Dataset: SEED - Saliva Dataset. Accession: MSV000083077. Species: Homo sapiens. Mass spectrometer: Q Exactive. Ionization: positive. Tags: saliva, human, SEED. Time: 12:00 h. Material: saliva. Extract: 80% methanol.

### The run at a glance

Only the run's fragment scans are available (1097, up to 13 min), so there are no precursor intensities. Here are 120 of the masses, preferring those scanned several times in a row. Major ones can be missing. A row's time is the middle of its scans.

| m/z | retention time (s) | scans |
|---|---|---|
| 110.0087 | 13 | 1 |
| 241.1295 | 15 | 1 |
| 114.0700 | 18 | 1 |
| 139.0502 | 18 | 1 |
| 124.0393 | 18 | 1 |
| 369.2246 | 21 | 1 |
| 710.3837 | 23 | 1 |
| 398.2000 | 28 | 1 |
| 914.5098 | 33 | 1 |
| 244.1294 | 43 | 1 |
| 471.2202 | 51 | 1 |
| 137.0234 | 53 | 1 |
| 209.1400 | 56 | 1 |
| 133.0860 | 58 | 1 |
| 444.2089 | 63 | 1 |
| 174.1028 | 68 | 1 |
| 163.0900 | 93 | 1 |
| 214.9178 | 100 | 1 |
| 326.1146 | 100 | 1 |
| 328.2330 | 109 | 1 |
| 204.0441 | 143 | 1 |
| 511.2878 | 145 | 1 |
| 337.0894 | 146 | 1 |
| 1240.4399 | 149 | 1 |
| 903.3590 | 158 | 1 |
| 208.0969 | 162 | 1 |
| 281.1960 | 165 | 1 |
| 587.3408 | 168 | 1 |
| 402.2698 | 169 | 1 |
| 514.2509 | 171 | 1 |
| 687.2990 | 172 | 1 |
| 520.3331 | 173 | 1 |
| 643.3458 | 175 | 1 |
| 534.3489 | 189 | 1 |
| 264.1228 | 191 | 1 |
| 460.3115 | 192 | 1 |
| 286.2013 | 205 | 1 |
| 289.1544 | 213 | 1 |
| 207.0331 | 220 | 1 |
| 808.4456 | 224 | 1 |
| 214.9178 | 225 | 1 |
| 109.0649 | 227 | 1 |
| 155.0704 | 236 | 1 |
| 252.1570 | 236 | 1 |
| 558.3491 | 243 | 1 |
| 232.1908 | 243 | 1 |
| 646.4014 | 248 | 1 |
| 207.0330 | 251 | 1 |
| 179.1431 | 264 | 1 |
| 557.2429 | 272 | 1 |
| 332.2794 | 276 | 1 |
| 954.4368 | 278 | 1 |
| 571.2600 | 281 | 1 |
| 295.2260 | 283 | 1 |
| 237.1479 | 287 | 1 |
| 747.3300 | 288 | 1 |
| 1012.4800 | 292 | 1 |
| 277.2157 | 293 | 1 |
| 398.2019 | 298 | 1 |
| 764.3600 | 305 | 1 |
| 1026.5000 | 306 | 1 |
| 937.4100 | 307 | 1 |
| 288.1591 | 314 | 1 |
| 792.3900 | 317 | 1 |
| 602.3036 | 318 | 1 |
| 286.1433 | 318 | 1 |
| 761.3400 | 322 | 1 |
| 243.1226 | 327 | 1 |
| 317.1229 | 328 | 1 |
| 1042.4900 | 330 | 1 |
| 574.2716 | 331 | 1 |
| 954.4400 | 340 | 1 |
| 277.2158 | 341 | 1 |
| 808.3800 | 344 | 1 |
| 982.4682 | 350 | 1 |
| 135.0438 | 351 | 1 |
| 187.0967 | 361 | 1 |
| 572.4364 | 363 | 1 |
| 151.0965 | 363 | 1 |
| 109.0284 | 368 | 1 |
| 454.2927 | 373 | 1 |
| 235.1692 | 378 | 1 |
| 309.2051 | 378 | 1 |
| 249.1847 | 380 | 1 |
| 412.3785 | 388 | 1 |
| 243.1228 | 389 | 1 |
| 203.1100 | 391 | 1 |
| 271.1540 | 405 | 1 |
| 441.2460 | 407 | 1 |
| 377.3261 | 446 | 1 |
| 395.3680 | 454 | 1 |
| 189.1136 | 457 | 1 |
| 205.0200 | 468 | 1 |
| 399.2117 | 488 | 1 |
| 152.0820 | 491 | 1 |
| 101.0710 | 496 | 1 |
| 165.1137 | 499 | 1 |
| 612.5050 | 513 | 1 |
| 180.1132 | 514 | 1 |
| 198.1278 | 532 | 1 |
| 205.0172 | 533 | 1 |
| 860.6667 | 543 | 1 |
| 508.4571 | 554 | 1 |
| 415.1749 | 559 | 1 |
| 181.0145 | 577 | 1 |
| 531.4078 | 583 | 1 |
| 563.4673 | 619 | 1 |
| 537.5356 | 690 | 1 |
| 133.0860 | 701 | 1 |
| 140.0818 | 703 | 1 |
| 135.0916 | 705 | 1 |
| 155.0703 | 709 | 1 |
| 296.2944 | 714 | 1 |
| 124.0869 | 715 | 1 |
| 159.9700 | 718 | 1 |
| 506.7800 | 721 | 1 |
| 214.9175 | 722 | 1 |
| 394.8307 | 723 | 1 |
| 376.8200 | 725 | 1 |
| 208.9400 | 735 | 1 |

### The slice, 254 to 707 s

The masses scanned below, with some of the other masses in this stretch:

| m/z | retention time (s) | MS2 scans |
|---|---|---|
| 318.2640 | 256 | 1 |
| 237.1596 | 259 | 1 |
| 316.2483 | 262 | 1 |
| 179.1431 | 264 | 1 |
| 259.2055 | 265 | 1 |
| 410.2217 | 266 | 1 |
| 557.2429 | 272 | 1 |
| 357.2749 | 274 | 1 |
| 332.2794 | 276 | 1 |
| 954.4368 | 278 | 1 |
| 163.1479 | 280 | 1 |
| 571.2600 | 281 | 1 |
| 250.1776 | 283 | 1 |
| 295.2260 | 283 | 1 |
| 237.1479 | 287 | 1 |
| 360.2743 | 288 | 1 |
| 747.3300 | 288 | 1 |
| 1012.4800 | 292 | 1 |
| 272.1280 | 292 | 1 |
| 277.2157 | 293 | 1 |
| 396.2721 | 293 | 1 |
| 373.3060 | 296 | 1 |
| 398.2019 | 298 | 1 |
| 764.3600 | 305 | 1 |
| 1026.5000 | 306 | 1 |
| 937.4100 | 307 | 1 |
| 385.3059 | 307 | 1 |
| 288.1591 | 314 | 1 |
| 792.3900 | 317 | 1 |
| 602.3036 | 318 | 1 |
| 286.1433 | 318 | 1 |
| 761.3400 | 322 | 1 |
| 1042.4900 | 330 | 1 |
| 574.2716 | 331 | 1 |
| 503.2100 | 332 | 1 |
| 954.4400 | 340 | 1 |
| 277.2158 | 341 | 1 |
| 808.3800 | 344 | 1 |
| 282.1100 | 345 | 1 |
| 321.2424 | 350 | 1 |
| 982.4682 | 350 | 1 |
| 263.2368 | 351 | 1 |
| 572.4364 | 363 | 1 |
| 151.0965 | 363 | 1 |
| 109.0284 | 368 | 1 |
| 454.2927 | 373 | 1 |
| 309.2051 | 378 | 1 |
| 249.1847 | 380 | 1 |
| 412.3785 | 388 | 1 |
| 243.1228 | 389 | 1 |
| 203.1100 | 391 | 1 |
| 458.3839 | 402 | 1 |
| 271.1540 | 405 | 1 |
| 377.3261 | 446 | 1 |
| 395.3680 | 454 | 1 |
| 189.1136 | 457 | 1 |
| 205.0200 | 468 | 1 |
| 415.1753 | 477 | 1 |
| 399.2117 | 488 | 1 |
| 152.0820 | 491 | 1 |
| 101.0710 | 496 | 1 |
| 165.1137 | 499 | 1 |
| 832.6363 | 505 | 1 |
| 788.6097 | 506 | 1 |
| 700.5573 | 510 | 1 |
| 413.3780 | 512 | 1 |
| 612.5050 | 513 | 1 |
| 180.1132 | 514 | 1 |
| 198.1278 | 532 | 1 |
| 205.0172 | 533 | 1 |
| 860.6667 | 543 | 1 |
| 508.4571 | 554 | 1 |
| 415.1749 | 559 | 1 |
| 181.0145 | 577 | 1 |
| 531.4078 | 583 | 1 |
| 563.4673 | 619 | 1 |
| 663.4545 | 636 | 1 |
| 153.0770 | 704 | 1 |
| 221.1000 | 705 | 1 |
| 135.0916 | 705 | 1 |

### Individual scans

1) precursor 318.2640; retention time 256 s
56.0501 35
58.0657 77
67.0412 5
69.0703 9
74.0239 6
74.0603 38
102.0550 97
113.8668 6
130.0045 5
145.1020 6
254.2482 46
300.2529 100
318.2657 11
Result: Likely formula C17H35NO4 ([M+H]+, ion C17H36NO4+). (p = 0.95).
Peak formulas, by exact mass:
- m/z 318.2657 precursor
- m/z 300.2529 C17H34NO3+
- m/z 254.2482 C16H32NO+
- m/z 145.1020 C11H13+
- m/z 102.0550 C4H8NO2+
- m/z 74.0603 C3H8NO+
- m/z 74.0239 C2H4NO2+
- m/z 69.0703 C5H9+
- m/z 58.0657 C3H8N+
- m/z 56.0501 C3H6N+

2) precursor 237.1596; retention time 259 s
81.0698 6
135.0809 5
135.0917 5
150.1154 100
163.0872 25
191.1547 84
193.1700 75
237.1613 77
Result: The ion is C13H21N2O2+. (p = 0.98).
Peak formulas, by exact mass:
- m/z 237.1613 precursor
- m/z 193.1700 C12H21N2+
- m/z 191.1547 C12H19N2+
- m/z 163.0872 C9H11N2O+
- m/z 150.1154 C9H14N2+•
- m/z 135.0917 C8H11N2+
- m/z 135.0809 C9H11O+
- m/z 81.0698 C6H9+

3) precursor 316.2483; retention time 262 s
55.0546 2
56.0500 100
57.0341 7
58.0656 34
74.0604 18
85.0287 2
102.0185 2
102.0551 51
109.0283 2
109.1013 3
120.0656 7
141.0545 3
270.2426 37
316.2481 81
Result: The ion is C17H34NO4+. (p = 1.00).
Peak formulas, by exact mass:
- m/z 316.2481 precursor
- m/z 270.2426 C16H32NO2+
- m/z 120.0656 C4H10NO3+
- m/z 102.0551 C4H8NO2+
- m/z 74.0604 C3H8NO+
- m/z 58.0656 C3H8N+
- m/z 57.0341 C3H5O+
- m/z 56.0500 C3H6N+

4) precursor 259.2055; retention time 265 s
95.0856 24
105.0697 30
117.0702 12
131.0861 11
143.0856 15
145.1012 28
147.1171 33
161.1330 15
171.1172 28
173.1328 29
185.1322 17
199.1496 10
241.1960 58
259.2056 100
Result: The ion is C18H27O+. (p = 1.00). Class: Fatty Acyls.
Peak formulas, by exact mass:
- m/z 259.2056 precursor
- m/z 241.1960 C18H25+
- m/z 185.1322 C14H17+
- m/z 173.1328 C13H17+
- m/z 171.1172 C13H15+
- m/z 161.1330 C12H17+
- m/z 147.1171 C11H15+
- m/z 145.1012 C11H13+
- m/z 143.0856 C11H11+
- m/z 131.0861 C10H11+
- m/z 117.0702 C9H9+
- m/z 105.0697 C8H9+
- m/z 95.0856 C7H11+

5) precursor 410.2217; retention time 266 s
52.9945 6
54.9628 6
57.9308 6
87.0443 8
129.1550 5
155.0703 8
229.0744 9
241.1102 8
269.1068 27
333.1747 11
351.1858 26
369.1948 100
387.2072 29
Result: Small ions: 155.0703 C8H11O3+, 87.0443 C4H7O2+.

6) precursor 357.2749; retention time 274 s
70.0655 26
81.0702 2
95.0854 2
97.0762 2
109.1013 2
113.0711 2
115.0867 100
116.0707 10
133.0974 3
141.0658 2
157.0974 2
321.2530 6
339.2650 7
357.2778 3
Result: Likely formula C19H36N2O4 ([M+H]+, ion C19H37N2O4+). (p = 0.90). Class: Carboxylic acids and derivatives.
Peak formulas, by exact mass:
- m/z 357.2778 precursor
- m/z 339.2650 C19H35N2O3+
- m/z 321.2530 C19H33N2O2+
- m/z 116.0707 C5H10NO2+
- m/z 115.0867 C5H11N2O+
- m/z 70.0655 C4H8N+

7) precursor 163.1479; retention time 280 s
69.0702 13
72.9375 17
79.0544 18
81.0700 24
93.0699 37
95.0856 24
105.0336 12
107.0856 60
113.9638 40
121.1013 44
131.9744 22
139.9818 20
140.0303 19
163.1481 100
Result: The ion is C12H19+. (p = 0.99).
Peak formulas, by exact mass:
- m/z 163.1481 precursor
- m/z 121.1013 C9H13+
- m/z 107.0856 C8H11+
- m/z 95.0856 C7H11+
- m/z 93.0699 C7H9+
- m/z 81.0700 C6H9+
- m/z 79.0544 C6H7+
- m/z 69.0702 C5H9+

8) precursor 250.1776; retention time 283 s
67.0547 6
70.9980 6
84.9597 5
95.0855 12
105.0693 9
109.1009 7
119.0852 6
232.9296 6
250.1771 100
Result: The ion is C13H25NNaO2+. This ion alone may not settle the call. (p = 0.97).
Peak formulas, by exact mass:
- m/z 250.1771 precursor
- m/z 119.0852 C9H11+
- m/z 109.1009 C8H13+
- m/z 105.0693 C8H9+
- m/z 95.0855 C7H11+
- m/z 67.0547 C5H7+

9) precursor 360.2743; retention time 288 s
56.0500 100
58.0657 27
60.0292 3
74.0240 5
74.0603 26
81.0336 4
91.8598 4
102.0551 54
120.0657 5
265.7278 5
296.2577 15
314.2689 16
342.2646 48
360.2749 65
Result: Likely formula C19H37NO5 ([M+H]+, ion C19H38NO5+). (p = 0.92).
Peak formulas, by exact mass:
- m/z 360.2749 precursor
- m/z 342.2646 C19H36NO4+
- m/z 314.2689 C18H36NO3+
- m/z 296.2577 C18H34NO2+
- m/z 120.0657 C4H10NO3+
- m/z 102.0551 C4H8NO2+
- m/z 81.0336 C5H5O+
- m/z 74.0603 C3H8NO+
- m/z 74.0240 C2H4NO2+
- m/z 58.0657 C3H8N+
- m/z 56.0500 C3H6N+

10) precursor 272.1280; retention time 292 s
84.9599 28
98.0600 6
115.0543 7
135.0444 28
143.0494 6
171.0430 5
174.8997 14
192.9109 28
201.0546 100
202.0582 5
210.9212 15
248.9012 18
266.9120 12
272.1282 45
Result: The ion is C16H18NO3+. This scan alone may not settle the call. (p = 0.97).
Peak formulas, by exact mass:
- m/z 272.1282 precursor
- m/z 201.0546 C12H9O3+
- m/z 143.0494 C10H7O+
- m/z 135.0444 C8H7O2+
- m/z 115.0543 C9H7+
- m/z 98.0600 C5H8NO+

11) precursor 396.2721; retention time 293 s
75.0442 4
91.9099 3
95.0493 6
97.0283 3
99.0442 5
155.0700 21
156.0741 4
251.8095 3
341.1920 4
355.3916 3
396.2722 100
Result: The ion is C20H39NNaO5+. This ion alone may not settle the call. (p = 0.92).
Peak formulas, by exact mass:
- m/z 396.2722 precursor
- m/z 155.0700 C8H11O3+
- m/z 99.0442 C5H7O2+
- m/z 97.0283 C5H5O2+
- m/z 95.0493 C6H7O+
- m/z 75.0442 C3H7O2+

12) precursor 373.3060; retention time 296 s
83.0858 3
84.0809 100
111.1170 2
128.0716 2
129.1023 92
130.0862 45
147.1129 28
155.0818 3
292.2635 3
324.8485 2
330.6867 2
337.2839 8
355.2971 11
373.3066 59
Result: Likely formula C20H40N2O4 ([M+H]+, ion C20H41N2O4+). (p = 0.99).
Peak formulas, by exact mass:
- m/z 373.3066 precursor
- m/z 355.2971 C20H39N2O3+
- m/z 147.1129 C6H15N2O2+
- m/z 130.0862 C6H12NO2+
- m/z 129.1023 C6H13N2O+
- m/z 84.0809 C5H10N+
Chance of each structure for C20H40N2O4 [M+H]+:
- 3-hydroxytetradecanoyl lysine, CCCCCCCCCCCC(O)CC(=O)NC(CCCCN)C(=O)O (in silico) (12%)
- something else (88%)

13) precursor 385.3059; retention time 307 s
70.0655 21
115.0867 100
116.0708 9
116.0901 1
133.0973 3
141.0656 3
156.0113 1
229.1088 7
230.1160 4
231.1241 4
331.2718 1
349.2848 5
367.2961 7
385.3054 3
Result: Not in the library, but it fragments like FA 16:1 amide of ornithine offset by +15.9949 = +O. Formula C21H40N2O4, [M+H]+. Likely change: an extra oxygen (hydroxylated or oxidized form). The scaffold is a hypothesis.
Peak formulas, by exact mass:
- m/z 385.3054 precursor
- m/z 367.2961 C21H39N2O3+
- m/z 349.2848 C21H37N2O2+
- m/z 133.0973 C5H13N2O2+
- m/z 116.0708 C5H10NO2+
- m/z 115.0867 C5H11N2O+
- m/z 70.0655 C4H8N+

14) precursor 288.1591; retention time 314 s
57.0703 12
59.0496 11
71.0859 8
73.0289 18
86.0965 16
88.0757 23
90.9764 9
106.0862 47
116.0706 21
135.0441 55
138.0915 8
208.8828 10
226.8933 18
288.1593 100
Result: The ion is C17H22NO3+. (p = 0.94).
Peak formulas, by exact mass:
- m/z 288.1593 precursor
- m/z 138.0915 C8H12NO+
- m/z 135.0441 C8H7O2+
- m/z 116.0706 C5H10NO2+
- m/z 106.0862 C4H12NO2+
- m/z 88.0757 C4H10NO+
- m/z 86.0965 C5H12N+
- m/z 73.0289 C3H5O2+
- m/z 71.0859 C5H11+
- m/z 59.0496 C3H7O+
- m/z 57.0703 C4H9+
Chance of each structure for C17H21NO3 [M+H]+:
- Piperanine, O=C(C=CCCc1ccc2c(c1)OCO2)N1CCCCC1 (17%)
- something else (83%)

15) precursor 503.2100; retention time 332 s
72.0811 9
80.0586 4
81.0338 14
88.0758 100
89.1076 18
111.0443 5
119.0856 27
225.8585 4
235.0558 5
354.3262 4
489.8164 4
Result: Small ions: 119.0856 C9H11+, 111.0443 C6H7O2+, 89.1076 C4H13N2+, 88.0758 C4H10NO+, 81.0338 C5H5O+, 72.0811 C4H10N+. Tentative formulas, best first: C19H31N6O10+, score 0.30.

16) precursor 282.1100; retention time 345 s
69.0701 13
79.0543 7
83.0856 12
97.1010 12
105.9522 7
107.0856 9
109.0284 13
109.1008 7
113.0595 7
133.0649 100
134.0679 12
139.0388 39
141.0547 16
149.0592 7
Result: Tentative formulas, best first: C10H21NO6P+, score 0.76; C15H17NNaO3+, score 0.09. Top candidate: [M+H]+ of C10H20NO6P. Assuming C10H21NO6P+: fragments: 149.0592 C9H9O2+, 141.0547 C7H9O3+, 139.0388 C7H7O3+, 133.0649 C9H9O+, 113.0595 C6H9O2+, 109.1008 C8H13+, 109.0284 C6H5O2+, 107.0856 C8H11+, 97.1010 C7H13+, 83.0856 C6H11+, 79.0543 C6H7+, 69.0701 C5H9+.

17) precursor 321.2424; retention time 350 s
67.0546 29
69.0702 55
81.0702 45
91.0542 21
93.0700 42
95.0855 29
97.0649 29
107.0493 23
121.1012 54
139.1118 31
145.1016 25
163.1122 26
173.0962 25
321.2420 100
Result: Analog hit: FA 18:4 ethyl ester | [M+H]+ | delta +15.9949 | +O. That gives C20H32O3 ([M+H]+). The scaffold is a hypothesis.
Peak formulas, by exact mass:
- m/z 321.2420 precursor
- m/z 173.0962 C12H13O+
- m/z 163.1122 C11H15O+
- m/z 145.1016 C11H13+
- m/z 139.1118 C9H15O+
- m/z 121.1012 C9H13+
- m/z 107.0493 C7H7O+
- m/z 97.0649 C6H9O+
- m/z 95.0855 C7H11+
- m/z 93.0700 C7H9+
- m/z 91.0542 C7H7+
- m/z 81.0702 C6H9+
- m/z 69.0702 C5H9+
- m/z 67.0546 C5H7+

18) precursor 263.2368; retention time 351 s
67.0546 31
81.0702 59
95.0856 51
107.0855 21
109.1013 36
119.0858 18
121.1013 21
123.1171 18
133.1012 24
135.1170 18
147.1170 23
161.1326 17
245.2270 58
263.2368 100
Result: The ion is C18H31O+. (p = 1.00).
Peak formulas, by exact mass:
- m/z 263.2368 precursor
- m/z 245.2270 C18H29+
- m/z 161.1326 C12H17+
- m/z 147.1170 C11H15+
- m/z 135.1170 C10H15+
- m/z 133.1012 C10H13+
- m/z 123.1171 C9H15+
- m/z 121.1013 C9H13+
- m/z 119.0858 C9H11+
- m/z 109.1013 C8H13+
- m/z 107.0855 C8H11+
- m/z 95.0856 C7H11+
- m/z 81.0702 C6H9+
- m/z 67.0546 C5H7+

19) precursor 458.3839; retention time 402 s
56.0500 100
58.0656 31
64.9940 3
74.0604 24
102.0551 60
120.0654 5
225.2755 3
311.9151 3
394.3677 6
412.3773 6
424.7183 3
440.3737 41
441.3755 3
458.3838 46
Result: Best ion formula, uncertain: C26H52NO5+. (p = 0.57).
Peak formulas, by exact mass:
- m/z 458.3838 precursor
- m/z 440.3737 C26H50NO4+
- m/z 394.3677 C25H48NO2+
- m/z 120.0654 C4H10NO3+
- m/z 102.0551 C4H8NO2+
- m/z 74.0604 C3H8NO+
- m/z 58.0656 C3H8N+
- m/z 56.0500 C3H6N+

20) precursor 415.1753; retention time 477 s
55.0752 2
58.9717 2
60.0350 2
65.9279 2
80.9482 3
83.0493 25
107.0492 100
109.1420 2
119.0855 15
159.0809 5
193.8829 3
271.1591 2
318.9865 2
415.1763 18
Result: Best ion formula, uncertain: C23H27O7+. This ion alone may not settle the call. (p = 0.60).
Peak formulas, by exact mass:
- m/z 415.1763 precursor
- m/z 159.0809 C11H11O+
- m/z 119.0855 C9H11+
- m/z 107.0492 C7H7O+
- m/z 83.0493 C5H7O+

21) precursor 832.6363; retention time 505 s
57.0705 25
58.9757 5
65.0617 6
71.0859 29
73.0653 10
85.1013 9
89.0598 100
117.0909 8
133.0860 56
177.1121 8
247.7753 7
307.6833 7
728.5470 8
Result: Likely formula C42H86O14 ([M+NH4]+, ion C42H90NO14+). (p = 0.93).
Peak formulas, by exact mass:
- m/z 177.1121 C8H17O4+
- m/z 133.0860 C6H13O3+
- m/z 117.0909 C6H13O2+
- m/z 89.0598 C4H9O2+
- m/z 85.1013 C6H13+
- m/z 73.0653 C4H9O+
- m/z 71.0859 C5H11+
- m/z 57.0705 C4H9+
Chance of each structure for C42H86O14 [M+NH4]+:
- CCCCCCCCCCCCCCCCOCCOCCOCCOCCOCCOCCOCCOCCOCCOCCOCCOCCOCCO (49%)
- something else (51%)

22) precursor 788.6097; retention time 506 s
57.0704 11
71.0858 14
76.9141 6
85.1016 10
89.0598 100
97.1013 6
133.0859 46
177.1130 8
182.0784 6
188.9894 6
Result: Likely formula C40H82O13 ([M+NH4]+, ion C40H86NO13+). (p = 0.97).
Peak formulas, by exact mass:
- m/z 177.1130 C8H17O4+
- m/z 133.0859 C6H13O3+
- m/z 97.1013 C7H13+
- m/z 89.0598 C4H9O2+
- m/z 85.1016 C6H13+
- m/z 71.0858 C5H11+
- m/z 57.0704 C4H9+
Chance of each structure for C40H82O13 [M+NH4]+:
- CCCCCCCCCCCCCCCCOCCOCCOCCOCCOCCOCCOCCOCCOCCOCCOCCOCCO (48%)
- CCCCCCCCCCCCC(CC)COCCOCCOCCOCCOCCOCCOCCOCCOCCOCCOCCOCCO (3%)
- something else (49%)

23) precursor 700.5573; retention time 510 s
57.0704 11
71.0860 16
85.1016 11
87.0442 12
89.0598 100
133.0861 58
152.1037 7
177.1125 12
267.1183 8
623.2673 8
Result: Likely formula C36H74O11 ([M+NH4]+, ion C36H78NO11+). (p = 0.96).
Peak formulas, by exact mass:
- m/z 177.1125 C8H17O4+
- m/z 133.0861 C6H13O3+
- m/z 89.0598 C4H9O2+
- m/z 87.0442 C4H7O2+
- m/z 85.1016 C6H13+
- m/z 71.0860 C5H11+
- m/z 57.0704 C4H9+
Chance of each structure for C36H74O11 [M+NH4]+:
- CCCCCCCCCCCCCCCCOCCOCCOCCOCCOCCOCCOCCOCCOCCOCCO (51%)
- something else (49%)

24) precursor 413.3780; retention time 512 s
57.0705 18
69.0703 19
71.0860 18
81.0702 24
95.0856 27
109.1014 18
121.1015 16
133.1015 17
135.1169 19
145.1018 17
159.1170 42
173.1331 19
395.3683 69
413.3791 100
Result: The ion is C29H49O+. (p = 1.00). Class: Steroids and steroid derivatives.
Peak formulas, by exact mass:
- m/z 413.3791 precursor
- m/z 395.3683 C29H47+
- m/z 173.1331 C13H17+
- m/z 159.1170 C12H15+
- m/z 145.1018 C11H13+
- m/z 135.1169 C10H15+
- m/z 133.1015 C10H13+
- m/z 121.1015 C9H13+
- m/z 109.1014 C8H13+
- m/z 95.0856 C7H11+
- m/z 81.0702 C6H9+
- m/z 71.0860 C5H11+
- m/z 69.0703 C5H9+
- m/z 57.0705 C4H9+

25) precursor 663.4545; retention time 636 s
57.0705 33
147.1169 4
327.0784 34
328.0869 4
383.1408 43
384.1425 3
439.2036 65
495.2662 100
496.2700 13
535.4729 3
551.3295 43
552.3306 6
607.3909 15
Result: The ion is C42H64O4P+. (p = 0.95). Class: Organic phosphoric acids and derivatives.
Peak formulas, by exact mass:
- m/z 607.3909 C38H56O4P+
- m/z 551.3295 C34H48O4P+
- m/z 495.2662 C30H40O4P+
- m/z 439.2036 C26H32O4P+
- m/z 383.1408 C22H24O4P+
- m/z 327.0784 C18H16O4P+
- m/z 57.0705 C4H9+

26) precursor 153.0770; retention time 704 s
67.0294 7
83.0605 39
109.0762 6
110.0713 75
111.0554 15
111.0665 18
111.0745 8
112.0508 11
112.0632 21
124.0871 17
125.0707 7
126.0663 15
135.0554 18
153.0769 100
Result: The ion is C6H9N4O+. (p = 0.99).
Peak formulas, by exact mass:
- m/z 153.0769 precursor
- m/z 126.0663 C5H8N3O+
- m/z 112.0508 C4H6N3O+
- m/z 111.0665 C4H7N4+
- m/z 111.0554 C5H7N2O+
- m/z 110.0713 C5H8N3+
- m/z 83.0605 C4H7N2+
- m/z 67.0294 C3H3N2+

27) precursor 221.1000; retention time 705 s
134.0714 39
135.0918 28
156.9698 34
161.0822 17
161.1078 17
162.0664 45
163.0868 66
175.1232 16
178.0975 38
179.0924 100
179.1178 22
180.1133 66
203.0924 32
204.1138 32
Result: Small ions: 161.1078 C10H13N2+.

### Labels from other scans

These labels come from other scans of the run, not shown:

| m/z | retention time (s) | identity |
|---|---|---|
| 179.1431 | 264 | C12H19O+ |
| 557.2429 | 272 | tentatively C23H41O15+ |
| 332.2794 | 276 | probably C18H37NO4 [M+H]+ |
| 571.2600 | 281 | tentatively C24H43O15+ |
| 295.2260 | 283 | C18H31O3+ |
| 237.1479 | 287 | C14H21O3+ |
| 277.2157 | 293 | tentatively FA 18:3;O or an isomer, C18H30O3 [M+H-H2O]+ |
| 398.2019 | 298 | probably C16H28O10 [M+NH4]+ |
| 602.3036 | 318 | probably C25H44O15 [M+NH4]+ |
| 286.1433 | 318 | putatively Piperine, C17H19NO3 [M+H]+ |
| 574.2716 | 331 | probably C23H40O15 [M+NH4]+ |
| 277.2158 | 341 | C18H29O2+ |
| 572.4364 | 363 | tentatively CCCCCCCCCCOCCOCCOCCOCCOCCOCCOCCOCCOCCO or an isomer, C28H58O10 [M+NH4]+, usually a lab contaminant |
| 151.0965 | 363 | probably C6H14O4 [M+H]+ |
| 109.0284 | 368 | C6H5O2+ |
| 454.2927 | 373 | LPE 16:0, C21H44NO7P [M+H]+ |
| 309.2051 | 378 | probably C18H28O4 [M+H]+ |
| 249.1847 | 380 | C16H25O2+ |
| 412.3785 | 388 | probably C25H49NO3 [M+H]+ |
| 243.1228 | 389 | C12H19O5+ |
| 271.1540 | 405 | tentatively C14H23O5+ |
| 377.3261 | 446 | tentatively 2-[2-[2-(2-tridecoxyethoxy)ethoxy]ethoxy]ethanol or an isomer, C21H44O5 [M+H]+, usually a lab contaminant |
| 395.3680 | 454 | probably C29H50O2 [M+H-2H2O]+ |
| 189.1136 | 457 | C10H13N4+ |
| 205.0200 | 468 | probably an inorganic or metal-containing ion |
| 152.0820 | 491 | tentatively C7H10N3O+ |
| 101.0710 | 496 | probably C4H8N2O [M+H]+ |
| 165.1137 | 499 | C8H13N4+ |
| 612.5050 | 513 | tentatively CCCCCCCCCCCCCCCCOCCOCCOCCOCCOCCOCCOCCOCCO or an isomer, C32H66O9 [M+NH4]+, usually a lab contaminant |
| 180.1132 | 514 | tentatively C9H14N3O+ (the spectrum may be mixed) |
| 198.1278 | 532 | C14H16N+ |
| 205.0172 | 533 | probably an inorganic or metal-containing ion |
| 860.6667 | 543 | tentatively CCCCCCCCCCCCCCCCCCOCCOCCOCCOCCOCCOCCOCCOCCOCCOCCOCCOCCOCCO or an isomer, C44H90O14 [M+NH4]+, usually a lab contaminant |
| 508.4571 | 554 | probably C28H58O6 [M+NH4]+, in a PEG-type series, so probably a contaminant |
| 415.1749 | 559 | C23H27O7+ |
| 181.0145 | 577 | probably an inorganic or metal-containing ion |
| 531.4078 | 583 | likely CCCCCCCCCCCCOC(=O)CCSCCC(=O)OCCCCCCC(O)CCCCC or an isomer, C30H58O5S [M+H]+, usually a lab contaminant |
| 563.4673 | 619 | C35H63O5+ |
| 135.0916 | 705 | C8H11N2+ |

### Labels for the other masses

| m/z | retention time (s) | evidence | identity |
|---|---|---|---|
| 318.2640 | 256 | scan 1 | probably C17H35NO4 [M+H]+ |
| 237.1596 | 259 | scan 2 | C13H21N2O2+ |
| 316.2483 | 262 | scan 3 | C17H34NO4+ |
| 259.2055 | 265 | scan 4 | C18H27O+ |
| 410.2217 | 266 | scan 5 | unknown |
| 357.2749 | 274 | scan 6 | probably C19H36N2O4 [M+H]+ |
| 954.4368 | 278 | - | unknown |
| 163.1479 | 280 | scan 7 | C12H19+ |
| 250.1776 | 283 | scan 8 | probably C13H25NNaO2+ |
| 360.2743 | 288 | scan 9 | probably C19H37NO5 [M+H]+ |
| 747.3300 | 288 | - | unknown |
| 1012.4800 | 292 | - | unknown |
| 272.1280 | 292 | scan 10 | probably C16H18NO3+ |
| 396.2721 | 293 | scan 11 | probably C20H39NNaO5+ |
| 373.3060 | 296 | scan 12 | probably C20H40N2O4 [M+H]+ |
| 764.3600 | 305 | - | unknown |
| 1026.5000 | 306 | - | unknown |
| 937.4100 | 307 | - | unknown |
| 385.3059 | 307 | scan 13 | probably C21H40N2O4 [M+H]+ |
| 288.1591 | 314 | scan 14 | C17H22NO3+ |
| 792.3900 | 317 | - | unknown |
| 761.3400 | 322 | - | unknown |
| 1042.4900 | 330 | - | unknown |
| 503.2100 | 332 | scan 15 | unknown |
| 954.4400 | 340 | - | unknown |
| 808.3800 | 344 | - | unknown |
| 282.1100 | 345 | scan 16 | unknown |
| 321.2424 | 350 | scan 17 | probably C20H32O3 [M+H]+ |
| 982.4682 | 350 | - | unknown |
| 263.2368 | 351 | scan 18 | C18H31O+ |
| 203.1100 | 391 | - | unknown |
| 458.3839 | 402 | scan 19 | tentatively C26H52NO5+ |
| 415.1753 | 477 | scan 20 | tentatively C23H27O7+ |
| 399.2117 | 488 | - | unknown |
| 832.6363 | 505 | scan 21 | probably C42H86O14 [M+NH4]+ |
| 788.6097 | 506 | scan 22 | probably C40H82O13 [M+NH4]+ |
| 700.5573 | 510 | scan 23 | probably C36H74O11 [M+NH4]+ |
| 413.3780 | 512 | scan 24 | C29H49O+ |
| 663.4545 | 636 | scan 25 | C42H64O4P+ |
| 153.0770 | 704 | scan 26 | C6H9N4O+ |
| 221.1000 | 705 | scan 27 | unknown |